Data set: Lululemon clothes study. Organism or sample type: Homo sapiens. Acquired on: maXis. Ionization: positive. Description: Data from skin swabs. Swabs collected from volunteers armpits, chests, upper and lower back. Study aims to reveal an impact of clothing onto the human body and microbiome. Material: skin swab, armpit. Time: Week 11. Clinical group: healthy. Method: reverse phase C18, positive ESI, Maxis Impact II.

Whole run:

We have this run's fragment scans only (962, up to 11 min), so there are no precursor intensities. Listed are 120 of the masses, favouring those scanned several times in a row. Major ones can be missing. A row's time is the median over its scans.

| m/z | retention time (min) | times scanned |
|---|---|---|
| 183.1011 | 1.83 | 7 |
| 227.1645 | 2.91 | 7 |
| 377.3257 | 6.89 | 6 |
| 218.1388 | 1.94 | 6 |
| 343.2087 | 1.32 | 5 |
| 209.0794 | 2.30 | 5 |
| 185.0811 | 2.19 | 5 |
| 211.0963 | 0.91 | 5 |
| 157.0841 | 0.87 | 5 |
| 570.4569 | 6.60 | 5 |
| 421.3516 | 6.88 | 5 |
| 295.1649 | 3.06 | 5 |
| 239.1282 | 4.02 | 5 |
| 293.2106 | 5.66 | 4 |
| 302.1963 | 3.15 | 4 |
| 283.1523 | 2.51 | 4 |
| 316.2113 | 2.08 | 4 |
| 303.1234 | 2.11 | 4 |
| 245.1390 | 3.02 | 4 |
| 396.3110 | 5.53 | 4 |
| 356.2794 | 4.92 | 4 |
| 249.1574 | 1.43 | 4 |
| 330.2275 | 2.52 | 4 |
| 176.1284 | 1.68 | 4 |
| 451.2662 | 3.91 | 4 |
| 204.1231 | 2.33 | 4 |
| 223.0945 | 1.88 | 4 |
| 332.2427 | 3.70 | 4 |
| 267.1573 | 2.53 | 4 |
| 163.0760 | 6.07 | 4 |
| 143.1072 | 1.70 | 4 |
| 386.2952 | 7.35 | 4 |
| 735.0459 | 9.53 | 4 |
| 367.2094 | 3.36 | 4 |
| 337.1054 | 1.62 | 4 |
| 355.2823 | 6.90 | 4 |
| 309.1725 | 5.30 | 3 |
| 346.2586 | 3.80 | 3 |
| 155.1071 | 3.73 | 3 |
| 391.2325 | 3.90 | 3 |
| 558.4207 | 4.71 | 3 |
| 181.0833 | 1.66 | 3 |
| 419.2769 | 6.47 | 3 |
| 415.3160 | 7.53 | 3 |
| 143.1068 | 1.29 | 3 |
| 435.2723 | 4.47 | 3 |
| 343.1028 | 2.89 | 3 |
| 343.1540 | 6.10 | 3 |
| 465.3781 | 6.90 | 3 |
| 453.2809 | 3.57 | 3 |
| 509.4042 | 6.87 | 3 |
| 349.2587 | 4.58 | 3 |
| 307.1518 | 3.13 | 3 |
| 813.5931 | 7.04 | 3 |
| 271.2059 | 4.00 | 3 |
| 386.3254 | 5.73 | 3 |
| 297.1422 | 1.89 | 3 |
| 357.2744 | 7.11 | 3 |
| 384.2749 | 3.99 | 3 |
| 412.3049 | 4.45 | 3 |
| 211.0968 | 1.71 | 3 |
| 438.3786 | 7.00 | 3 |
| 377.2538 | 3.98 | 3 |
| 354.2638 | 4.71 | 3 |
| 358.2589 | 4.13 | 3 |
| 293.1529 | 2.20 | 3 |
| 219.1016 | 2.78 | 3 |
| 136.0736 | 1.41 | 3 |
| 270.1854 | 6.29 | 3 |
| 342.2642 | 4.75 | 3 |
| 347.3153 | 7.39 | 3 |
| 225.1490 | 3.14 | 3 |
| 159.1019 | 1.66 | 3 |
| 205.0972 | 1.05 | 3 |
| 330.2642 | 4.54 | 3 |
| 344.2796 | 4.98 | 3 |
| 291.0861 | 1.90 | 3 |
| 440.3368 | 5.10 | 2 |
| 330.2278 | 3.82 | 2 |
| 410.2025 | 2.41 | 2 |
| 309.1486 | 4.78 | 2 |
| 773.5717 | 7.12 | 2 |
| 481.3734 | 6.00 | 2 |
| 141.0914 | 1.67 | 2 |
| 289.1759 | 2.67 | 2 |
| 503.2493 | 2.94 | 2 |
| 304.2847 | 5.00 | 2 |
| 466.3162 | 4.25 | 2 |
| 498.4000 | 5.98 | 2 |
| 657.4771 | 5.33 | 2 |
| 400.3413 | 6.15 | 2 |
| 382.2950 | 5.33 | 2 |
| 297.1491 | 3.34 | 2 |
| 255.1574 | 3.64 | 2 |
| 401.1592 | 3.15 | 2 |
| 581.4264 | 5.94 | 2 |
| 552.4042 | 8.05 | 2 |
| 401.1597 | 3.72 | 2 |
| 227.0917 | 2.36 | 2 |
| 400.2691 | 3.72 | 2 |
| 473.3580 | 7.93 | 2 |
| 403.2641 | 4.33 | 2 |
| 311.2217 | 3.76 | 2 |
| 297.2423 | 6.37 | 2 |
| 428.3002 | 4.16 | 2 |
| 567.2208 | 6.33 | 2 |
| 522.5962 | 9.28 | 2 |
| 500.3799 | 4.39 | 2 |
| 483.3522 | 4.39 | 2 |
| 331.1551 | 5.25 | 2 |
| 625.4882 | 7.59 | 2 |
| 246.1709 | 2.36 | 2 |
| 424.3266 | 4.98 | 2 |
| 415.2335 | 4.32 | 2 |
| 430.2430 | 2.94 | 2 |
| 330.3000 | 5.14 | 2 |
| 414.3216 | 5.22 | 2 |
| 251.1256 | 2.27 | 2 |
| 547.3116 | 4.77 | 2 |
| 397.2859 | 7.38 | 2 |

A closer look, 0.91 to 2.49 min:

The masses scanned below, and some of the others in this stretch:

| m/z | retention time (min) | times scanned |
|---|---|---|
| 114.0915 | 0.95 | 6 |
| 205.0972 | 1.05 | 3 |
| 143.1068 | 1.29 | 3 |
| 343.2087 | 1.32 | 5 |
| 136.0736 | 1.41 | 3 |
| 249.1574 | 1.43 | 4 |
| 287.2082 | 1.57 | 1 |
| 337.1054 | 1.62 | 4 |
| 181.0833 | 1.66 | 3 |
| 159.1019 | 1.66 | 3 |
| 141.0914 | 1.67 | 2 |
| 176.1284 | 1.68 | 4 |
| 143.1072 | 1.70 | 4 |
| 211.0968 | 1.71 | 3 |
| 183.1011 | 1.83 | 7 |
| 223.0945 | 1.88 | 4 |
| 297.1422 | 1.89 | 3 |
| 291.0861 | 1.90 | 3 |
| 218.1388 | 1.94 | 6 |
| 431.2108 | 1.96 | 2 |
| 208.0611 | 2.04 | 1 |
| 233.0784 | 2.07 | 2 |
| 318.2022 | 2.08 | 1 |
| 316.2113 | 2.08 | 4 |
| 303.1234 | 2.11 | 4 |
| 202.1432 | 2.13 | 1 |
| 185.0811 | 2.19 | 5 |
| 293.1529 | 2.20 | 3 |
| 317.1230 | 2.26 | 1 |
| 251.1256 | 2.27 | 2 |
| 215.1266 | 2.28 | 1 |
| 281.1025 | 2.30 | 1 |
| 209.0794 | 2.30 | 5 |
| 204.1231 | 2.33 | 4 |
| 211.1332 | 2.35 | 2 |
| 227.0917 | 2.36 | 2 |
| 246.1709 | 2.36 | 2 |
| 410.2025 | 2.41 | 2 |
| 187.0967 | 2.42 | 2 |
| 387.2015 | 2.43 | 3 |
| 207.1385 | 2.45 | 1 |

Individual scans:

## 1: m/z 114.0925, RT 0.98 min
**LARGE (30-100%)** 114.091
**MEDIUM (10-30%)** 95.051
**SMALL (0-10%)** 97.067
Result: Composition C6H12NO+; not identified further. A better scan would help confirm this.

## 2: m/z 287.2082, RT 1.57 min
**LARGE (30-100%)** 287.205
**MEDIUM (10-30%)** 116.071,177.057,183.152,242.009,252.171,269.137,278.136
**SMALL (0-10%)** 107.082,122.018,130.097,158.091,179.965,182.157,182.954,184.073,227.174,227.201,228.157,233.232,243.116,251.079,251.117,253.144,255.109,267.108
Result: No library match. No formula scored well. Neutral losses: H2O + NH3 to 252.171. Low-mass fragments fit 116.071 C5H10NO2+.

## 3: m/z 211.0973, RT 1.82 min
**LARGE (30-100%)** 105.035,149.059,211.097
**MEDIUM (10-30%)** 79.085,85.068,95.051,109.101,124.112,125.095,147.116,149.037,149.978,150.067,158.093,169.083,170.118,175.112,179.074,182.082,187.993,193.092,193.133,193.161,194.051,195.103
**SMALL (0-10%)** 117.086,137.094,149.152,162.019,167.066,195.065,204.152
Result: Composition C11H15O4+; not identified further. A better scan would help confirm this.

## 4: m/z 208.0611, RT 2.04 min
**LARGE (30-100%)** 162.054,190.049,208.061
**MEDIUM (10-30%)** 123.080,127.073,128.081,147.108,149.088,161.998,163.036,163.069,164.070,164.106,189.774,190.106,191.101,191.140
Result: Best ion formula, uncertain: C10H10NO4+.

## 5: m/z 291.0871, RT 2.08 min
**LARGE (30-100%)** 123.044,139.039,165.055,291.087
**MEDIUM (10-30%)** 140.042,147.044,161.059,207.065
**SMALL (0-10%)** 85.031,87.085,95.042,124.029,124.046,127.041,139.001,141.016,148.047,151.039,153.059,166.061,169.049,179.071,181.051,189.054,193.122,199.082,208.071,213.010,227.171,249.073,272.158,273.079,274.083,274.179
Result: [M+H]+ of C15H14O6. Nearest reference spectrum epicatechin, Oc1cc(O)c2c(c1)OC(c1ccc(O)c(O)c1)C(O)C2; the fit is partial, so an isomer is as likely. Alternative with the same formula: 3`,4,4`,5,7-Pentahydroxyflavan (Oc1cc(O)c2c(c1)OC(c1ccc(O)c(O)c1)CC2O). Class: Phenylpropanoids and polyketides / Flavonoids.
Fragment ions: 291.087 precursor | 207.065 C11H11O4+ (loss of C4H4O2) | 189.054 C11H9O3+ | 181.051 C9H9O4+ | 179.071 C10H11O3+ | 169.049 C8H9O4+ | 165.055 C9H9O3+ | 161.059 C10H9O2+ | 151.039 C8H7O3+ | 147.044 C9H7O2+ | 139.039 C7H7O3+ | 127.041 C6H7O3+ | 123.044 C7H7O2+

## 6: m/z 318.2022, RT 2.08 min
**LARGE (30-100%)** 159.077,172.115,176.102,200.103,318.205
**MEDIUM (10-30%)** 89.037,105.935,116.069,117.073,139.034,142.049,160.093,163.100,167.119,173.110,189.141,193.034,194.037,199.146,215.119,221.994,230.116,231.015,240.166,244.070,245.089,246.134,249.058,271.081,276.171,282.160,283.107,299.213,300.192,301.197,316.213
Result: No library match. Tentative formulas, best first: C14H28N3O5+ 0.69. Top candidate: [M+H]+ of C14H27N3O5. If C14H28N3O5+: assigned product ions: 300.192 C14H26N3O4+, 246.134 C11H20NO5+, 215.119 C13H15N2O+, 200.103 C8H14N3O3+, 199.146 C10H19N2O2+, 176.102 C6H14N3O3+, 167.119 C9H15N2O+, 159.077 C6H11N2O3+, 142.049 C6H8NO3+, 139.034 C2H7N2O5+, 116.069 C5H10NO2+, 89.037 C7H5+. Neutral losses: H2O to 300.192.

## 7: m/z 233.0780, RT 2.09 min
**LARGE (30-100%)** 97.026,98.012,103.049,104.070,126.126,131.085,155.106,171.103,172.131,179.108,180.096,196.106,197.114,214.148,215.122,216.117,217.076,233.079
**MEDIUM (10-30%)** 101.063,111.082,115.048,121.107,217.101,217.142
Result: Best ion formula, uncertain: C11H14NaO4+. Another ion of the same compound would help confirm this. Some main peaks are unassigned, so the spectrum may be mixed.

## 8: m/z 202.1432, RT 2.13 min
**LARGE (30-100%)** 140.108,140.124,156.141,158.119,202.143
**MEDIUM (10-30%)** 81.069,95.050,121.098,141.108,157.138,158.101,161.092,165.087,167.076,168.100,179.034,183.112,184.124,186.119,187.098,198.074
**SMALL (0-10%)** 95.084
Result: Best ion formula, uncertain: C10H20NO3+.

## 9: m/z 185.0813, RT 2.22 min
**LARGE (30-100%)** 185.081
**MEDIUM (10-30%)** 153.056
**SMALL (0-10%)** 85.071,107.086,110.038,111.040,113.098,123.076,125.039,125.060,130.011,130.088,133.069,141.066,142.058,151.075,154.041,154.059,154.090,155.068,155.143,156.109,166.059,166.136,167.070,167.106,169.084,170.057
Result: Composition C9H13O4+; not identified further. Possibly formed in the source. Estimated probability 0.98.
Fragment ions: 185.081 precursor | 167.070 C9H11O3+ (loss of H2O) | 153.056 C8H9O3+ (loss of CH4O) | 125.060 C7H9O2+ (loss of C2H4O2) | 113.098 C7H13O+ (loss of C2O3) | 107.086 C8H11+ (loss of CH2O4)

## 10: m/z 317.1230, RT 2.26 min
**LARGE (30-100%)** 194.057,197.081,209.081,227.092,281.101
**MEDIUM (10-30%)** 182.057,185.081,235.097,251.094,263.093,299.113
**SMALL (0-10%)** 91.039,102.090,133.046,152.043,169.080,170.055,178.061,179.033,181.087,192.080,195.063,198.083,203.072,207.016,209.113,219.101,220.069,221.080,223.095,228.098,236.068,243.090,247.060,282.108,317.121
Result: Composition C14H21O8+; not identified further. Possibly formed in the source. Estimated probability 1.00.
Fragment ions: 317.121 precursor | 299.113 C14H19O7+ (loss of H2O) | 281.101 C14H17O6+ (loss of 2 H2O) | 263.093 C14H15O5+ (loss of 3 H2O) | 251.094 C13H15O5+ | 247.060 C13H11O5+ | 235.097 C13H15O4+ | 227.092 C11H15O5+ (loss of C3H6O3) | 223.095 C12H15O4+ (loss of C2H6O4) | 221.080 C12H13O4+ | 219.101 C13H15O3+ | 209.081 C11H13O4+ | 207.016 C6H7O8+ | 203.072 C12H11O3+ | 197.081 C10H13O4+ | 195.063 C10H11O4+ | 185.081 C9H13O4+ | 181.087 C10H13O3+ | 91.039 C3H7O3+

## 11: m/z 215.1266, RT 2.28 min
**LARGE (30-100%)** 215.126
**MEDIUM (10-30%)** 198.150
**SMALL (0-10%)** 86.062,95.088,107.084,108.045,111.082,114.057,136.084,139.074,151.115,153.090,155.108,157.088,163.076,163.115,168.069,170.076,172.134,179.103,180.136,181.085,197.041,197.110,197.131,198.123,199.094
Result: Best ion formula, uncertain: C11H19O4+. A better scan would help confirm this.

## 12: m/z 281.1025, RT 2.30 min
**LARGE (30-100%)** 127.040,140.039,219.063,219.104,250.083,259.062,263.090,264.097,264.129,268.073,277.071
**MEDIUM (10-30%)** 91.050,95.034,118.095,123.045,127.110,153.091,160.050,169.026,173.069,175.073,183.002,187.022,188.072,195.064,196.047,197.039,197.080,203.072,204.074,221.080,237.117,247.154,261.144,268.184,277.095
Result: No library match. No formula scored well. Neutral losses: H2O to 263.090, C2H4O2 to 221.080.

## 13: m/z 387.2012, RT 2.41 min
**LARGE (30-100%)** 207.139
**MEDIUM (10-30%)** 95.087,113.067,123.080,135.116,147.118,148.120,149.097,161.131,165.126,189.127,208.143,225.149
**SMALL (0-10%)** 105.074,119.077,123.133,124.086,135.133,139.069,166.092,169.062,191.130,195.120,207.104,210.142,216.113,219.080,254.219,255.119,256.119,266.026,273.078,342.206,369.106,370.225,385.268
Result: Likely formula C19H30O8 ([M+H]+, ion C19H31O8+). Estimated probability 0.81. Class: Fatty Acyls.
Structure candidates, most likely first: Citroside A, CC(=O)C=C=C1C(C)(C)CC(O)CC1(C)OC1OC(CO)C(O)C(O)C1O as [M+H]+: 12% | Pisumionoside, CC(=O)C=CC1(O)C(C)(C)CC(OC2OC(CO)C(O)C(O)C2O)CC1(C)O as [M+H-H2O]+: 4% | Apocynoside I, CC(O)C=CC1C(COC2OC(CO)C(O)C(O)C2O)=CC(=O)CC1(C)C as [M+H]+: 3% | other: 81%
Fragment ions: 225.149 C13H21O3+ | 207.139 C13H19O2+ | 189.127 C13H17O+ | 165.126 C11H17O+ | 161.131 C12H17+ | 149.097 C10H13O+ | 147.118 C11H15+ | 135.116 C10H15+ | 123.080 C8H11O+ | 95.087 C7H11+

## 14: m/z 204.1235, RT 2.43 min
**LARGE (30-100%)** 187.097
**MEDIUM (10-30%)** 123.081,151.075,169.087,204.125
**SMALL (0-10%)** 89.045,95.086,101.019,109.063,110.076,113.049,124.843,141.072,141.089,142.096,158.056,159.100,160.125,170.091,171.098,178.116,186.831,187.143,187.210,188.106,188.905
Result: Likely formula C9H14O4 ([M+NH4]+, ion C9H18NO4+). Estimated probability 0.93.
Structure candidates for C9H14O4 [M+NH4]+, most likely first: 5-(2-Methylpropyl)tetrahydro-2-oxo-3-furancarboxylic acid, CC(C)CC1CC(C(=O)O)C(=O)O1: 12% | 5-Butyltetrahydro-2-oxo-3-furancarboxylic acid, CCCCC1CC(C(=O)O)C(=O)O1: 5% | 3-(Carboxymethyl)-2,2-dimethylcyclobutanecarboxylic acid, CC1(C)C(CC(=O)O)CC1C(=O)O: 3% | 4-butyl-5-oxooxolane-2-carboxylic acid, CCCCC1CC(C(=O)O)OC1=O: 3% | other: 77%
Fragment ions: 204.125 precursor | 187.097 C9H15O4+ (loss of NH3) | 169.087 C9H13O3+ (loss of H2O + NH3) | 159.100 C8H15O3+ (loss of CH3NO) | 151.075 C9H11O2+ (loss of 2 H2O + NH3) | 123.081 C8H11O+ | 109.063 C7H9O+ | 95.086 C7H11+

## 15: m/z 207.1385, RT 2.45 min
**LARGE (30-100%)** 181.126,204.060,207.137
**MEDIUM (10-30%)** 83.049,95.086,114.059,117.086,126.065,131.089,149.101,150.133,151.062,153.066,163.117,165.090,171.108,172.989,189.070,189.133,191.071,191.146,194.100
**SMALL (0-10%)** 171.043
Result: Best ion formula, uncertain: C13H19O2+. A better scan would help confirm this. Some main peaks are unassigned, so the spectrum may be mixed.

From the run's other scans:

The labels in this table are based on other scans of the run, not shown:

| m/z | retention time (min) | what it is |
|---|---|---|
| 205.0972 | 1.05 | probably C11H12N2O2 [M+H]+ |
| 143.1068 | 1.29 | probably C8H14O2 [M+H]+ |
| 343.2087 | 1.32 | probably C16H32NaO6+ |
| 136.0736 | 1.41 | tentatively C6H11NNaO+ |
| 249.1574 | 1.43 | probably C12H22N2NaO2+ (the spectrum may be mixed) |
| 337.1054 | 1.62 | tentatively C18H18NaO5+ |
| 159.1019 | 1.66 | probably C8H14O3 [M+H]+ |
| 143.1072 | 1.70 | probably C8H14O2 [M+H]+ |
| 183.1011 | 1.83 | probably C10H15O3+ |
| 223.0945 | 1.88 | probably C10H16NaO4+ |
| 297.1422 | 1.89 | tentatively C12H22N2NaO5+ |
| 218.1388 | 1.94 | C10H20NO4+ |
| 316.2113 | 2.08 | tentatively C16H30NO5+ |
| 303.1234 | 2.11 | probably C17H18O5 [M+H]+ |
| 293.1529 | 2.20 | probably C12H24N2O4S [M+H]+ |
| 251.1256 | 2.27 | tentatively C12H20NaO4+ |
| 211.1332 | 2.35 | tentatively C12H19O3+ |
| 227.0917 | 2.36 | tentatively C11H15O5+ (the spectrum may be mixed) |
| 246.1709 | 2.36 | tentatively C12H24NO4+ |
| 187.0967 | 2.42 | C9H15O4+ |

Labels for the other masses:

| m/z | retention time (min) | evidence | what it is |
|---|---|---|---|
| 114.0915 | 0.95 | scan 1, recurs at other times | probably C6H12NO+ (perhaps background, or a peak's tail) |
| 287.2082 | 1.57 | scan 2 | unassigned |
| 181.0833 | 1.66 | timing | probably [M+Na]+ of the molecule that gives 159.1019 (C8H14O3) |
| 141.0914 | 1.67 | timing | probably [M+H-H2O]+ of the molecule that gives 159.1019 (C8H14O3) |
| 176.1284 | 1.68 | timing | probably [M+NH4]+ of the molecule that gives 159.1019 (C8H14O3) |
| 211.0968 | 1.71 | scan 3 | probably C11H15O4+ |
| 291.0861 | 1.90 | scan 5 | tentatively epicatechin or an isomer, C15H14O6 [M+H]+ |
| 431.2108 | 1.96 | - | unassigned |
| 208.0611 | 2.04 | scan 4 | tentatively C10H10NO4+ |
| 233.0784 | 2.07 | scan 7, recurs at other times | tentatively C11H14NaO4+ (the spectrum may be mixed) (perhaps background, or a peak's tail) |
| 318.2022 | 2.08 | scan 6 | unassigned |
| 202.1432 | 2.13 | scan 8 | tentatively C10H20NO3+ |
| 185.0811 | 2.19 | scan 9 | C9H13O4+ |
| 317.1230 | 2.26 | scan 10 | C14H21O8+ |
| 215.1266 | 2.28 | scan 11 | tentatively C11H19O4+ |
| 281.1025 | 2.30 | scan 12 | unassigned |
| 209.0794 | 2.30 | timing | probably [M+Na]+ of the molecule that gives 204.1231 (C9H14O4) |
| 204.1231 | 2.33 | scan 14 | probably C9H14O4 [M+NH4]+ |
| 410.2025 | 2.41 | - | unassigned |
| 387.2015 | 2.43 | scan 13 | probably C19H30O8 [M+H]+ |
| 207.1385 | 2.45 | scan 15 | tentatively C13H19O2+ (the spectrum may be mixed) |

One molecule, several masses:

- At 1.66 min, 4 masses probably come from one molecule, C8H14O3: 159.1019 [M+H]+, 181.0833 [M+Na]+, 176.1284 [M+NH4]+ and 141.0914 [M+H-H2O]+.
- At 2.33 min, 2 masses probably come from one molecule, C9H14O4: 204.1231 [M+NH4]+ and 209.0794 [M+Na]+.